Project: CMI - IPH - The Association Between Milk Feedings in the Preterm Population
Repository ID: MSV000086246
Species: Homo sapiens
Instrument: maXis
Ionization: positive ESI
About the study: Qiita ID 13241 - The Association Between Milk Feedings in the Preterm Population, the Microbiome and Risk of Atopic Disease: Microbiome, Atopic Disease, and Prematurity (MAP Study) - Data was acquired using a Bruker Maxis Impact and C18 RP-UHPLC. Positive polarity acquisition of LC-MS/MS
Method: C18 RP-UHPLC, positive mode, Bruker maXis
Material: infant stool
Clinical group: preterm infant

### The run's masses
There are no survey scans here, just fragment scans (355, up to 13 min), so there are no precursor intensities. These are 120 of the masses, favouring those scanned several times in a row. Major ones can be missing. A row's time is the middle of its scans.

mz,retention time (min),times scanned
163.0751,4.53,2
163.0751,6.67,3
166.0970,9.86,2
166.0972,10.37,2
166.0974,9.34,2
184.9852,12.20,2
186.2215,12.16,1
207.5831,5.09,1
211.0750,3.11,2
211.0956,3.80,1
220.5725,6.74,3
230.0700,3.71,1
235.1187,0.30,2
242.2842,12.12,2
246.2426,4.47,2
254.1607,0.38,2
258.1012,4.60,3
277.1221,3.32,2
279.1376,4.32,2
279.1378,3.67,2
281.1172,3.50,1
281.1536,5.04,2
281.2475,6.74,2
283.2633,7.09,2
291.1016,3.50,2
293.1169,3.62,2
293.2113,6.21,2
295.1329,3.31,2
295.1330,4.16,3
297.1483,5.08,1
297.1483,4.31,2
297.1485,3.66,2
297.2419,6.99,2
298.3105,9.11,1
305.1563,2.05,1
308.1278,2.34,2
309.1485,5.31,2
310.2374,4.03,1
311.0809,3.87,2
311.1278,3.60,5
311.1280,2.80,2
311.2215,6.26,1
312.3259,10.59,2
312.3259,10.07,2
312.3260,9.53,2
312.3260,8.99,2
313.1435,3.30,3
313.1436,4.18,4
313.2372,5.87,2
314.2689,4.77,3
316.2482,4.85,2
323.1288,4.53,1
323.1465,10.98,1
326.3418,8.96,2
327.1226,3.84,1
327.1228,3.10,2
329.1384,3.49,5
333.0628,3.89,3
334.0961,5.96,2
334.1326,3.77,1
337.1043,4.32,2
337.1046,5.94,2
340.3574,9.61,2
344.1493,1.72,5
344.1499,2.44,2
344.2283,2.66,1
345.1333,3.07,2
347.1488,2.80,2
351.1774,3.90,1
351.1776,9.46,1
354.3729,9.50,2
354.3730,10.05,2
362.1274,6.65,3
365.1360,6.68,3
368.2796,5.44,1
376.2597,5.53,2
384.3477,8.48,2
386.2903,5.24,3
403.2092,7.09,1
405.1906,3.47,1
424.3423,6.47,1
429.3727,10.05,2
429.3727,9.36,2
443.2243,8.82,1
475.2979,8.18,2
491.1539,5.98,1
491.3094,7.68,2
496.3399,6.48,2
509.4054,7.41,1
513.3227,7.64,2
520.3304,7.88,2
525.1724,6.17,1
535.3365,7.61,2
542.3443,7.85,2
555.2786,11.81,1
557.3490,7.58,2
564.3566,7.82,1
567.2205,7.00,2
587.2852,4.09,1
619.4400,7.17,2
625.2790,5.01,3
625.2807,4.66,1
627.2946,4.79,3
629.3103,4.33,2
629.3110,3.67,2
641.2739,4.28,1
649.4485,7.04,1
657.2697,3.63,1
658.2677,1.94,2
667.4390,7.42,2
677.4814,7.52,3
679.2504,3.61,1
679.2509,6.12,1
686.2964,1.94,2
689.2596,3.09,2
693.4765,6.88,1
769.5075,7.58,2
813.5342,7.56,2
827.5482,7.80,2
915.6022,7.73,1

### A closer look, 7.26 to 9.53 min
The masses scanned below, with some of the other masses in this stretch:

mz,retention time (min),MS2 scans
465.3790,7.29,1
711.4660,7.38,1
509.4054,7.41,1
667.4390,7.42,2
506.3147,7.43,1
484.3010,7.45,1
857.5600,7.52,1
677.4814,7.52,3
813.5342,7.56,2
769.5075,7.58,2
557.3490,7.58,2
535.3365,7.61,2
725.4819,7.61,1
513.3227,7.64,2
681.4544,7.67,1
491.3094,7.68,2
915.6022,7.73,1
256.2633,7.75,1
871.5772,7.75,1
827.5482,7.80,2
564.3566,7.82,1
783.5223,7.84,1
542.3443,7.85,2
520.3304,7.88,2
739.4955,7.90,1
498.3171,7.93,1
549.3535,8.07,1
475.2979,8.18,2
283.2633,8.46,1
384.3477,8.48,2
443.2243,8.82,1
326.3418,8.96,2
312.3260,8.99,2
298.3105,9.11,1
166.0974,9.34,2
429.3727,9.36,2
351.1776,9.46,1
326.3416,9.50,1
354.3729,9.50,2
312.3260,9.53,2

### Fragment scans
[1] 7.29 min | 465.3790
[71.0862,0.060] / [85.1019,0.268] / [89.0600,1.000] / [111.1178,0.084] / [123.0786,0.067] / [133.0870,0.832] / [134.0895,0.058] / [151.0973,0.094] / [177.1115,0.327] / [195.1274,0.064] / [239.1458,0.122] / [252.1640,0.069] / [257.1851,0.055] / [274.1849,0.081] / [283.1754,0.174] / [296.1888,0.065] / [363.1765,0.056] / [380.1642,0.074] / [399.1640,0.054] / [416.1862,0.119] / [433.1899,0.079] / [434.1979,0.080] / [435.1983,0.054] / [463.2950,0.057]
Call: Best ion formula, uncertain: C25H53O7+. This spectrum alone may not be enough to confirm it.
Assigned peaks: 283.1754 C12H27O7+ loss of C13H26 | 151.0973 C6H15O4+ | 111.1178 C8H15+ | 85.1019 C6H13+ | 71.0862 C5H11+
Candidates for C25H52O7 [M+H]+, with the chance of each: CCCCCCCCCCCCCOCCOCCOCCOCCOCCOCCO, p=0.29 | CC(C)CCCCCCCCCCOCCOCCOCCOCCOCCOCCO, p=0.04 | other, p=0.67

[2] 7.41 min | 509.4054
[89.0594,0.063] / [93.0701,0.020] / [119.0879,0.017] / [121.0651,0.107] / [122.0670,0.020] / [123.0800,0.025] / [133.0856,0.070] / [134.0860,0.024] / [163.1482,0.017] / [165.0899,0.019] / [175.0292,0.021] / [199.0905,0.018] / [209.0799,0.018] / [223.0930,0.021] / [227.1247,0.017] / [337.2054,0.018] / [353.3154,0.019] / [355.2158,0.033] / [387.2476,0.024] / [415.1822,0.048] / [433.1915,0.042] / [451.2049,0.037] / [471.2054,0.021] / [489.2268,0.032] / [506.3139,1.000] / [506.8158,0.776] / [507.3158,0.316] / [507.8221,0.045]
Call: Ion formula C27H57O8+; adduct and structure open. A better scan would help confirm this. Some main peaks are unassigned, so the spectrum may be mixed.

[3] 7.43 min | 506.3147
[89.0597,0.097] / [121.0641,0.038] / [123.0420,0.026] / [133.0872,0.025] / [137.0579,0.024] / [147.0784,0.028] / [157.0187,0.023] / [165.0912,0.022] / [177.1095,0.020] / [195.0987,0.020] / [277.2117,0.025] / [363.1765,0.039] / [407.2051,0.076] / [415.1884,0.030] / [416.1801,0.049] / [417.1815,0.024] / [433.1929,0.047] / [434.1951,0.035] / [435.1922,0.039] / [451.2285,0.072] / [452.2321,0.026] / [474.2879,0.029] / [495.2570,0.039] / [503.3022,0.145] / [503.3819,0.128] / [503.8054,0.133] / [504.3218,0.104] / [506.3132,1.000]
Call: Mass differences fit CH4O to 474.2879. Fragments with one fitting formula: 165.0912 C10H13O2+, 89.0597 C4H9O2+. Often a marker: 89.0597 (polyethylene glycol unit); isomers are possible.

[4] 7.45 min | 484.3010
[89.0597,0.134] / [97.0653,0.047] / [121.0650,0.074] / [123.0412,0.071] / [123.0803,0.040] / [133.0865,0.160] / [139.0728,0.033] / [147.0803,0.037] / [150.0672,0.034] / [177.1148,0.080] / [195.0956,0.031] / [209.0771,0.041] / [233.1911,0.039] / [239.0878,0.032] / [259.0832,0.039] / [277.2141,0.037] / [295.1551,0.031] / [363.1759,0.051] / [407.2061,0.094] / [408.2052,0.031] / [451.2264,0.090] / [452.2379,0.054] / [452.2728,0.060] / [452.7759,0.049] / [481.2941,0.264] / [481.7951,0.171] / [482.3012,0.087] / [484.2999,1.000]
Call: Fragments with one fitting formula: 123.0803 C8H11O+, 121.0650 C8H9O+, 89.0597 C4H9O2+. Often a marker: 89.0597 (polyethylene glycol unit); isomers are possible.

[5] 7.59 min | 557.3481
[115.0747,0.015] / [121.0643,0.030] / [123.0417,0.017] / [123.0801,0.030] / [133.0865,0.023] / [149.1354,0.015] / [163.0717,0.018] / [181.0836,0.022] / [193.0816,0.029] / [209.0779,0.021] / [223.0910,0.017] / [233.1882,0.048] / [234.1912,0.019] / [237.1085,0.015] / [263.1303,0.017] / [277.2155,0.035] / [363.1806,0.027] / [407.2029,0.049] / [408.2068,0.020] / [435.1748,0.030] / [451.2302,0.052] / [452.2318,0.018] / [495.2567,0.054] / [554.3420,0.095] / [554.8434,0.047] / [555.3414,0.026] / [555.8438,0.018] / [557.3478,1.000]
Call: Fragments with one fitting formula: 123.0801 C8H11O+.

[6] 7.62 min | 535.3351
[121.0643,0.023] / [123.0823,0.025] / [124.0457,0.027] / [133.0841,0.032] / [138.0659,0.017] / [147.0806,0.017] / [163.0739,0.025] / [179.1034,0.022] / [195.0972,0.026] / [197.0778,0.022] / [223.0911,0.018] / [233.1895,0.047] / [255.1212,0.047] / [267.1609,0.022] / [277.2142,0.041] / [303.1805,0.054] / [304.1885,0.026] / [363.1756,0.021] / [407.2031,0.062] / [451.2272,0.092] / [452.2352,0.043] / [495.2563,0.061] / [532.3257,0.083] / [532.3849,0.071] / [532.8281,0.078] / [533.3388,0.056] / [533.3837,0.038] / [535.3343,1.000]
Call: Fragments with one fitting formula: 138.0659 C6H8N3O+, 121.0643 C8H9O+.

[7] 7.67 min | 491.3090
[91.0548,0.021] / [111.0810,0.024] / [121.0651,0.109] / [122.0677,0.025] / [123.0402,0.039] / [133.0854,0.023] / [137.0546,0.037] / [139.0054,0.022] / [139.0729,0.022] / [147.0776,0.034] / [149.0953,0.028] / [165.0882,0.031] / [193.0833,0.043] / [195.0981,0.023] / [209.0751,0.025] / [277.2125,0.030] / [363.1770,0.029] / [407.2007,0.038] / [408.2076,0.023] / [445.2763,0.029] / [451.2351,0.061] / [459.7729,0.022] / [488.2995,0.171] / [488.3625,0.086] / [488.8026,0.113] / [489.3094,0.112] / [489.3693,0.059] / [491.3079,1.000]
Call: Fragments with one fitting formula: 121.0651 C8H9O+.

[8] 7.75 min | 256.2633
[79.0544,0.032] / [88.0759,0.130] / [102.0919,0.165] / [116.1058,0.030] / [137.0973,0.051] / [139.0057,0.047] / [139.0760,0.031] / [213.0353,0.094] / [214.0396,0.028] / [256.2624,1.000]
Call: C16H34NO+; most likely C16H33NO as [M+H]+. No structure assigned. A better scan would help confirm this.
Assigned peaks: 256.2624 C16H34NO+ (precursor) | 102.0919 C5H12NO+ loss of C11H22 | 88.0759 C4H10NO+ loss of C12H24 | 79.0544 C6H7+
Candidates for C16H33NO [M+H]+, with the chance of each: Palmitamide, CCCCCCCCCCCCCCCC(N)=O, p=0.27 | other, p=0.73

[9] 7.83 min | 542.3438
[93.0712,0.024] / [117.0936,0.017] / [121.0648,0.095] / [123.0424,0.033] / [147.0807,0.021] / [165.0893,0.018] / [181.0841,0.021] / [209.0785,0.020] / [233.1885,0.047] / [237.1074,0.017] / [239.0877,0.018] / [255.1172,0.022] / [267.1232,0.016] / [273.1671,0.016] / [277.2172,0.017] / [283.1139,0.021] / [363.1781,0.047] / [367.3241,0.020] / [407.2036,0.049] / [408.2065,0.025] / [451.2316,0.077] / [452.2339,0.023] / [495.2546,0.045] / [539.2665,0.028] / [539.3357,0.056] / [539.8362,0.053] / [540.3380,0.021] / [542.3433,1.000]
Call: Fragments with one fitting formula: 121.0648 C8H9O+.

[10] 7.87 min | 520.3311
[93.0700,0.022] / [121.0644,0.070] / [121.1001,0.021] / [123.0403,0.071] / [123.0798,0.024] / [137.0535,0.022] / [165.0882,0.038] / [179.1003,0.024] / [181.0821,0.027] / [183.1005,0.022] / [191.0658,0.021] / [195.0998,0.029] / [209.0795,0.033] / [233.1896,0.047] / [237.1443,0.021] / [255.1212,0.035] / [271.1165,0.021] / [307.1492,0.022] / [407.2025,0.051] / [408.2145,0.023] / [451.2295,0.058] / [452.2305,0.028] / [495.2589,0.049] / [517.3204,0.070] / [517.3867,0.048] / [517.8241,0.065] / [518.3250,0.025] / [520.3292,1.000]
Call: Fragments with one fitting formula: 121.0644 C8H9O+, 93.0700 C7H9+.

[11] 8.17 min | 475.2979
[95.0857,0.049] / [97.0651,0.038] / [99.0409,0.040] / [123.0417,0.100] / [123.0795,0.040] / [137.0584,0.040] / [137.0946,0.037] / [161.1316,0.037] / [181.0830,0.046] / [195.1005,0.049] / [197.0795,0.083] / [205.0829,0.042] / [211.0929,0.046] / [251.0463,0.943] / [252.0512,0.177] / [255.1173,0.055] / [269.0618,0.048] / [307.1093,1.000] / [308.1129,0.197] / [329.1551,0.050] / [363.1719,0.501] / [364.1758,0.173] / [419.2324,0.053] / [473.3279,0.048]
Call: C28H44O4P+; most likely C28H43O4P as [M+H]+. No structure assigned.
Assigned peaks: 363.1719 C20H28O4P+ loss of C8H16 | 307.1093 C16H20O4P+ loss of C12H24 | 255.1173 C20H15+ | 251.0463 C12H12O4P+ | 123.0795 C8H11O+ | 95.0857 C7H11+

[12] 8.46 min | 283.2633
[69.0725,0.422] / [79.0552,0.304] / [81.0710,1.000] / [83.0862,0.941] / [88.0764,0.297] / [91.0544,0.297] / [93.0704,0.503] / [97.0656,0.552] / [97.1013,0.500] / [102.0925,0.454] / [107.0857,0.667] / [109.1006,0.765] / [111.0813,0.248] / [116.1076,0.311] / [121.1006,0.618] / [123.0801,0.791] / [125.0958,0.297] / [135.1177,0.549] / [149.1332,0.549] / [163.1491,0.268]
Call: Ion formula C18H35O2+; adduct and structure open.
Assigned peaks: 149.1332 C11H17+ | 135.1177 C10H15+ | 125.0958 C8H13O+ loss of C10H22O | 123.0801 C8H11O+ | 121.1006 C9H13+ | 111.0813 C7H11O+ loss of C11H24O | 109.1006 C8H13+ loss of C10H22O2 | 107.0857 C8H11+ | 97.1013 C7H13+ loss of C11H22O2 | 97.0656 C6H9O+ loss of C12H26O | 93.0704 C7H9+ | 91.0544 C7H7+ | 83.0862 C6H11+ | 79.0552 C6H7+

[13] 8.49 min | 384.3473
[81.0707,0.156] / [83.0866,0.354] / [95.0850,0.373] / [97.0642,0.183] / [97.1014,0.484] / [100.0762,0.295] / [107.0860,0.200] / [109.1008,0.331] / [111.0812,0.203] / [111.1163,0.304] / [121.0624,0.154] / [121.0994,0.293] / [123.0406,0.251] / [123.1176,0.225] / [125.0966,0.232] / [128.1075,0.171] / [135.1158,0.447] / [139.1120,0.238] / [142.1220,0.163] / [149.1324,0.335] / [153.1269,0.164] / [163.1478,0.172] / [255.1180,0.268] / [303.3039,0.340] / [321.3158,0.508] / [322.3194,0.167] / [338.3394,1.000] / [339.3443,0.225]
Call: C23H46NO3+; most likely C23H45NO3 as [M+H]+. No structure assigned.
Assigned peaks: 321.3158 C22H41O+ loss of CH5NO2 | 303.3039 C22H39+ | 163.1478 C12H19+ | 153.1269 C10H17O+ | 149.1324 C11H17+ | 142.1220 C8H16NO+ | 139.1120 C9H15O+ | 135.1158 C10H15+ | 128.1075 C7H14NO+ | 125.0966 C8H13O+ | 123.1176 C9H15+ | 111.1163 C8H15+ | 111.0812 C7H11O+ | 109.1008 C8H13+ | 107.0860 C8H11+ | 100.0762 C5H10NO+ | 97.1014 C7H13+ | 97.0642 C6H9O+ | 95.0850 C7H11+ | 81.0707 C6H9+
Candidates for C23H45NO3 [M+H]+, with the chance of each: 23-amino-23-oxotricosanoic acid, NC(=O)CCCCCCCCCCCCCCCCCCCCCC(=O)O, p=0.14 | other, p=0.86

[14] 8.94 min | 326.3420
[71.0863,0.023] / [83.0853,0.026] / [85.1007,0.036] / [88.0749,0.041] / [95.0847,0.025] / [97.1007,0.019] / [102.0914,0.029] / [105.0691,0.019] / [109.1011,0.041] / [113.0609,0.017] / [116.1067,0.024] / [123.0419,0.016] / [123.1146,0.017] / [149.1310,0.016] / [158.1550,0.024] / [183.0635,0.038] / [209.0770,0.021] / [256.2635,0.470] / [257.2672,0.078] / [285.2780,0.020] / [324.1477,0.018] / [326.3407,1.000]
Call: C21H44NO+; most likely C21H43NO as [M+H]+. No structure assigned.
Assigned peaks: 326.3407 C21H44NO+ (precursor) | 256.2635 C16H34NO+ loss of C5H10 | 116.1067 C6H14NO+ | 109.1011 C8H13+ | 102.0914 C5H12NO+ | 97.1007 C7H13+ | 95.0847 C7H11+ | 88.0749 C4H10NO+ | 85.1007 C6H13+ | 83.0853 C6H11+ | 71.0863 C5H11+
Candidates for C21H43NO [M+H]+, with the chance of each: amylamine-C16:0, CCCCCCCCCCCCCCCC(=O)NCCCCC, p=0.16 | N-(3-methylbutyl)hexadecanamide, CCCCCCCCCCCCCCCC(=O)NCCC(C)C, p=0.10 | CCCCCCCCCCCCCCCC(=O)NCC(C)CC (in silico), p=0.06 | other, p=0.68

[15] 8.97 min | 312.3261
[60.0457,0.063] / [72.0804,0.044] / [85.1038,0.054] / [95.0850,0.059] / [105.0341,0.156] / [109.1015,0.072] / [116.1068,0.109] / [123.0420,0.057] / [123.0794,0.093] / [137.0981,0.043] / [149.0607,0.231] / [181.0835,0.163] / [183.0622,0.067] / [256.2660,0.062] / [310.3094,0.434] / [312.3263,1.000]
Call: Best ion formula, uncertain: C20H42NO+.

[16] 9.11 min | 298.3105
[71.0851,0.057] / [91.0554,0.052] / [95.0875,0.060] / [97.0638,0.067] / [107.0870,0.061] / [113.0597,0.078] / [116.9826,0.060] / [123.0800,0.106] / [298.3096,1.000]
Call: Ion formula C19H40NO+; adduct and structure open.

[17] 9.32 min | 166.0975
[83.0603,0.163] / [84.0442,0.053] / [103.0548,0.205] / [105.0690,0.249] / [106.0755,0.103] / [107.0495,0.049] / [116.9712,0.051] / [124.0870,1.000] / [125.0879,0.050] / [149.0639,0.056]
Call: Best ion formula, uncertain: C8H12N3O+.
Assigned peaks: 124.0870 C6H10N3+ loss of C2H2O | 107.0495 C7H7O+ loss of CH5N3 | 84.0442 C4H6NO+ loss of C4H6N2 | 83.0603 C4H7N2+ loss of C4H5NO

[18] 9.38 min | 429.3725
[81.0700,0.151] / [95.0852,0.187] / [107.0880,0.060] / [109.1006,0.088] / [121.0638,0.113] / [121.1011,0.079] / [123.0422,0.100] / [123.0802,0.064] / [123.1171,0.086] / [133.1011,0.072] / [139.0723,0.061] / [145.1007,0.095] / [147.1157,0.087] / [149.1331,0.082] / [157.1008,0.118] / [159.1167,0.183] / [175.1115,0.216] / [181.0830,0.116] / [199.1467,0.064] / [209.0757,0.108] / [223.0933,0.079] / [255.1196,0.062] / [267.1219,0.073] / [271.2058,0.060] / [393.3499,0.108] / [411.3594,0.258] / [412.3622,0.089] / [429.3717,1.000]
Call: Ion formula C29H49O2+; adduct and structure open.

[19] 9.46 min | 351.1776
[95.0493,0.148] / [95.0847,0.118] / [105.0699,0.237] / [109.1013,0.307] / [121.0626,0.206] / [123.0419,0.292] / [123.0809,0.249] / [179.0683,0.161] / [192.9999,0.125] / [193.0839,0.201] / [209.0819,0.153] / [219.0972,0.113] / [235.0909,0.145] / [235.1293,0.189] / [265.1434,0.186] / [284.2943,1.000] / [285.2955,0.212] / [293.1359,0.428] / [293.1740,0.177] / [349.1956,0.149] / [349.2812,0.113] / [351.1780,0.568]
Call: Best ion formula, uncertain: C17H28NaO6+. This spectrum alone may not be enough to confirm it.
Assigned peaks: 351.1780 C17H28NaO6+ (precursor) | 293.1740 C17H25O4+ | 293.1359 C14H22NaO5+ loss of C3H6O | 265.1434 C15H21O4+ | 193.0839 C9H14NaO3+ loss of C8H14O3 | 179.0683 C8H12NaO3+ loss of C9H16O3 | 123.0809 C8H11O+ | 123.0419 C5H8NaO2+ | 121.0626 C6H10NaO+ | 109.1013 C8H13+ | 105.0699 C8H9+ | 95.0847 C7H11+ | 95.0493 C6H7O+

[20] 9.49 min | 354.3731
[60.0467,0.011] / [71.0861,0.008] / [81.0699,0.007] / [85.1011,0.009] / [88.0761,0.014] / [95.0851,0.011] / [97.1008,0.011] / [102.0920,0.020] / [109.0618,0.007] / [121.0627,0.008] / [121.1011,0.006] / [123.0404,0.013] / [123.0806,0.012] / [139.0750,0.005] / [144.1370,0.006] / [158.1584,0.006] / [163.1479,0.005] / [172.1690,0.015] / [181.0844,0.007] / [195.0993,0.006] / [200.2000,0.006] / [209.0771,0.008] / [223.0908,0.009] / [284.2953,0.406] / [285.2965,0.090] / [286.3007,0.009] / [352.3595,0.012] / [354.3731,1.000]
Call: C23H48NO+; most likely C23H47NO as [M+H]+. No structure assigned.
Assigned peaks: 354.3731 C23H48NO+ (precursor) | 284.2953 C18H38NO+ loss of C5H10 | 102.0920 C5H12NO+

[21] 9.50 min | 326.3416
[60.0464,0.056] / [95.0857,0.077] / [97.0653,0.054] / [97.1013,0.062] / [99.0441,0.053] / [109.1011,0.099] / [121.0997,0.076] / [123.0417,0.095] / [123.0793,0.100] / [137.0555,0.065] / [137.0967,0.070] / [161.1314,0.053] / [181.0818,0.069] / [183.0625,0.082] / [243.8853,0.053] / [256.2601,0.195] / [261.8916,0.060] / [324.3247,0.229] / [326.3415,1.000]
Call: Ion formula C21H44NO+; adduct and structure open. A better scan would help confirm this.

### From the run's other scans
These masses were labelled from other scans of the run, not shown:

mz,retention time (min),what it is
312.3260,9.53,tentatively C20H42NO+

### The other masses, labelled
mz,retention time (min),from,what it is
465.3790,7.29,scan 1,tentatively C25H53O7+
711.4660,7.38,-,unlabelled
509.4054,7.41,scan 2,probably C27H57O8+ (the spectrum may be mixed)
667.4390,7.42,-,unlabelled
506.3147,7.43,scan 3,unlabelled
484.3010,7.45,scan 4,unlabelled
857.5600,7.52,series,"likely a PEG-type polymer or detergent, one of a series 44.026 Da apart in neutral mass"
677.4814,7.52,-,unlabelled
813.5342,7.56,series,"likely a PEG-type polymer or detergent, one of a series 44.026 Da apart in neutral mass"
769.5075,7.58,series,"likely a PEG-type polymer or detergent, one of a series 44.026 Da apart in neutral mass"
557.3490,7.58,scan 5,unlabelled
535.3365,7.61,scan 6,unlabelled
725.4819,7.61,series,"likely a PEG-type polymer or detergent, one of a series 44.026 Da apart in neutral mass"
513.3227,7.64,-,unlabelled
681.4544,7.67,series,"likely a PEG-type polymer or detergent, one of a series 44.026 Da apart in neutral mass"
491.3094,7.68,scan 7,unlabelled
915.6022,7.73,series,"likely a PEG-type polymer or detergent, one of a series 44.026 Da apart in neutral mass"
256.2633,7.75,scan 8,probably C16H33NO [M+H]+
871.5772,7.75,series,"likely a PEG-type polymer or detergent, one of a series 44.026 Da apart in neutral mass"
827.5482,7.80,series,"likely a PEG-type polymer or detergent, one of a series 44.026 Da apart in neutral mass"
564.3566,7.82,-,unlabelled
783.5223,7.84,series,"likely a PEG-type polymer or detergent, one of a series 44.026 Da apart in neutral mass"
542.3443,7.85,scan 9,unlabelled
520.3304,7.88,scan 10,unlabelled
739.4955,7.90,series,"likely a PEG-type polymer or detergent, one of a series 44.026 Da apart in neutral mass"
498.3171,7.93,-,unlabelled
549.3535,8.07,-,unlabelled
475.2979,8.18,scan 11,probably C28H43O4P [M+H]+
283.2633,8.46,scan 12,C18H35O2+
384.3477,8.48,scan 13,probably C23H45NO3 [M+H]+
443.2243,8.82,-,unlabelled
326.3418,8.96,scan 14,probably C21H43NO [M+H]+
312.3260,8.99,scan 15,tentatively C20H42NO+
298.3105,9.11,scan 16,probably C19H40NO+
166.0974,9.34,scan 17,tentatively C8H12N3O+
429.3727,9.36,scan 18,probably C29H49O2+
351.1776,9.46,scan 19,tentatively C17H28NaO6+
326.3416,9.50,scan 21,probably C21H44NO+
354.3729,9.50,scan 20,probably C23H47NO [M+H]+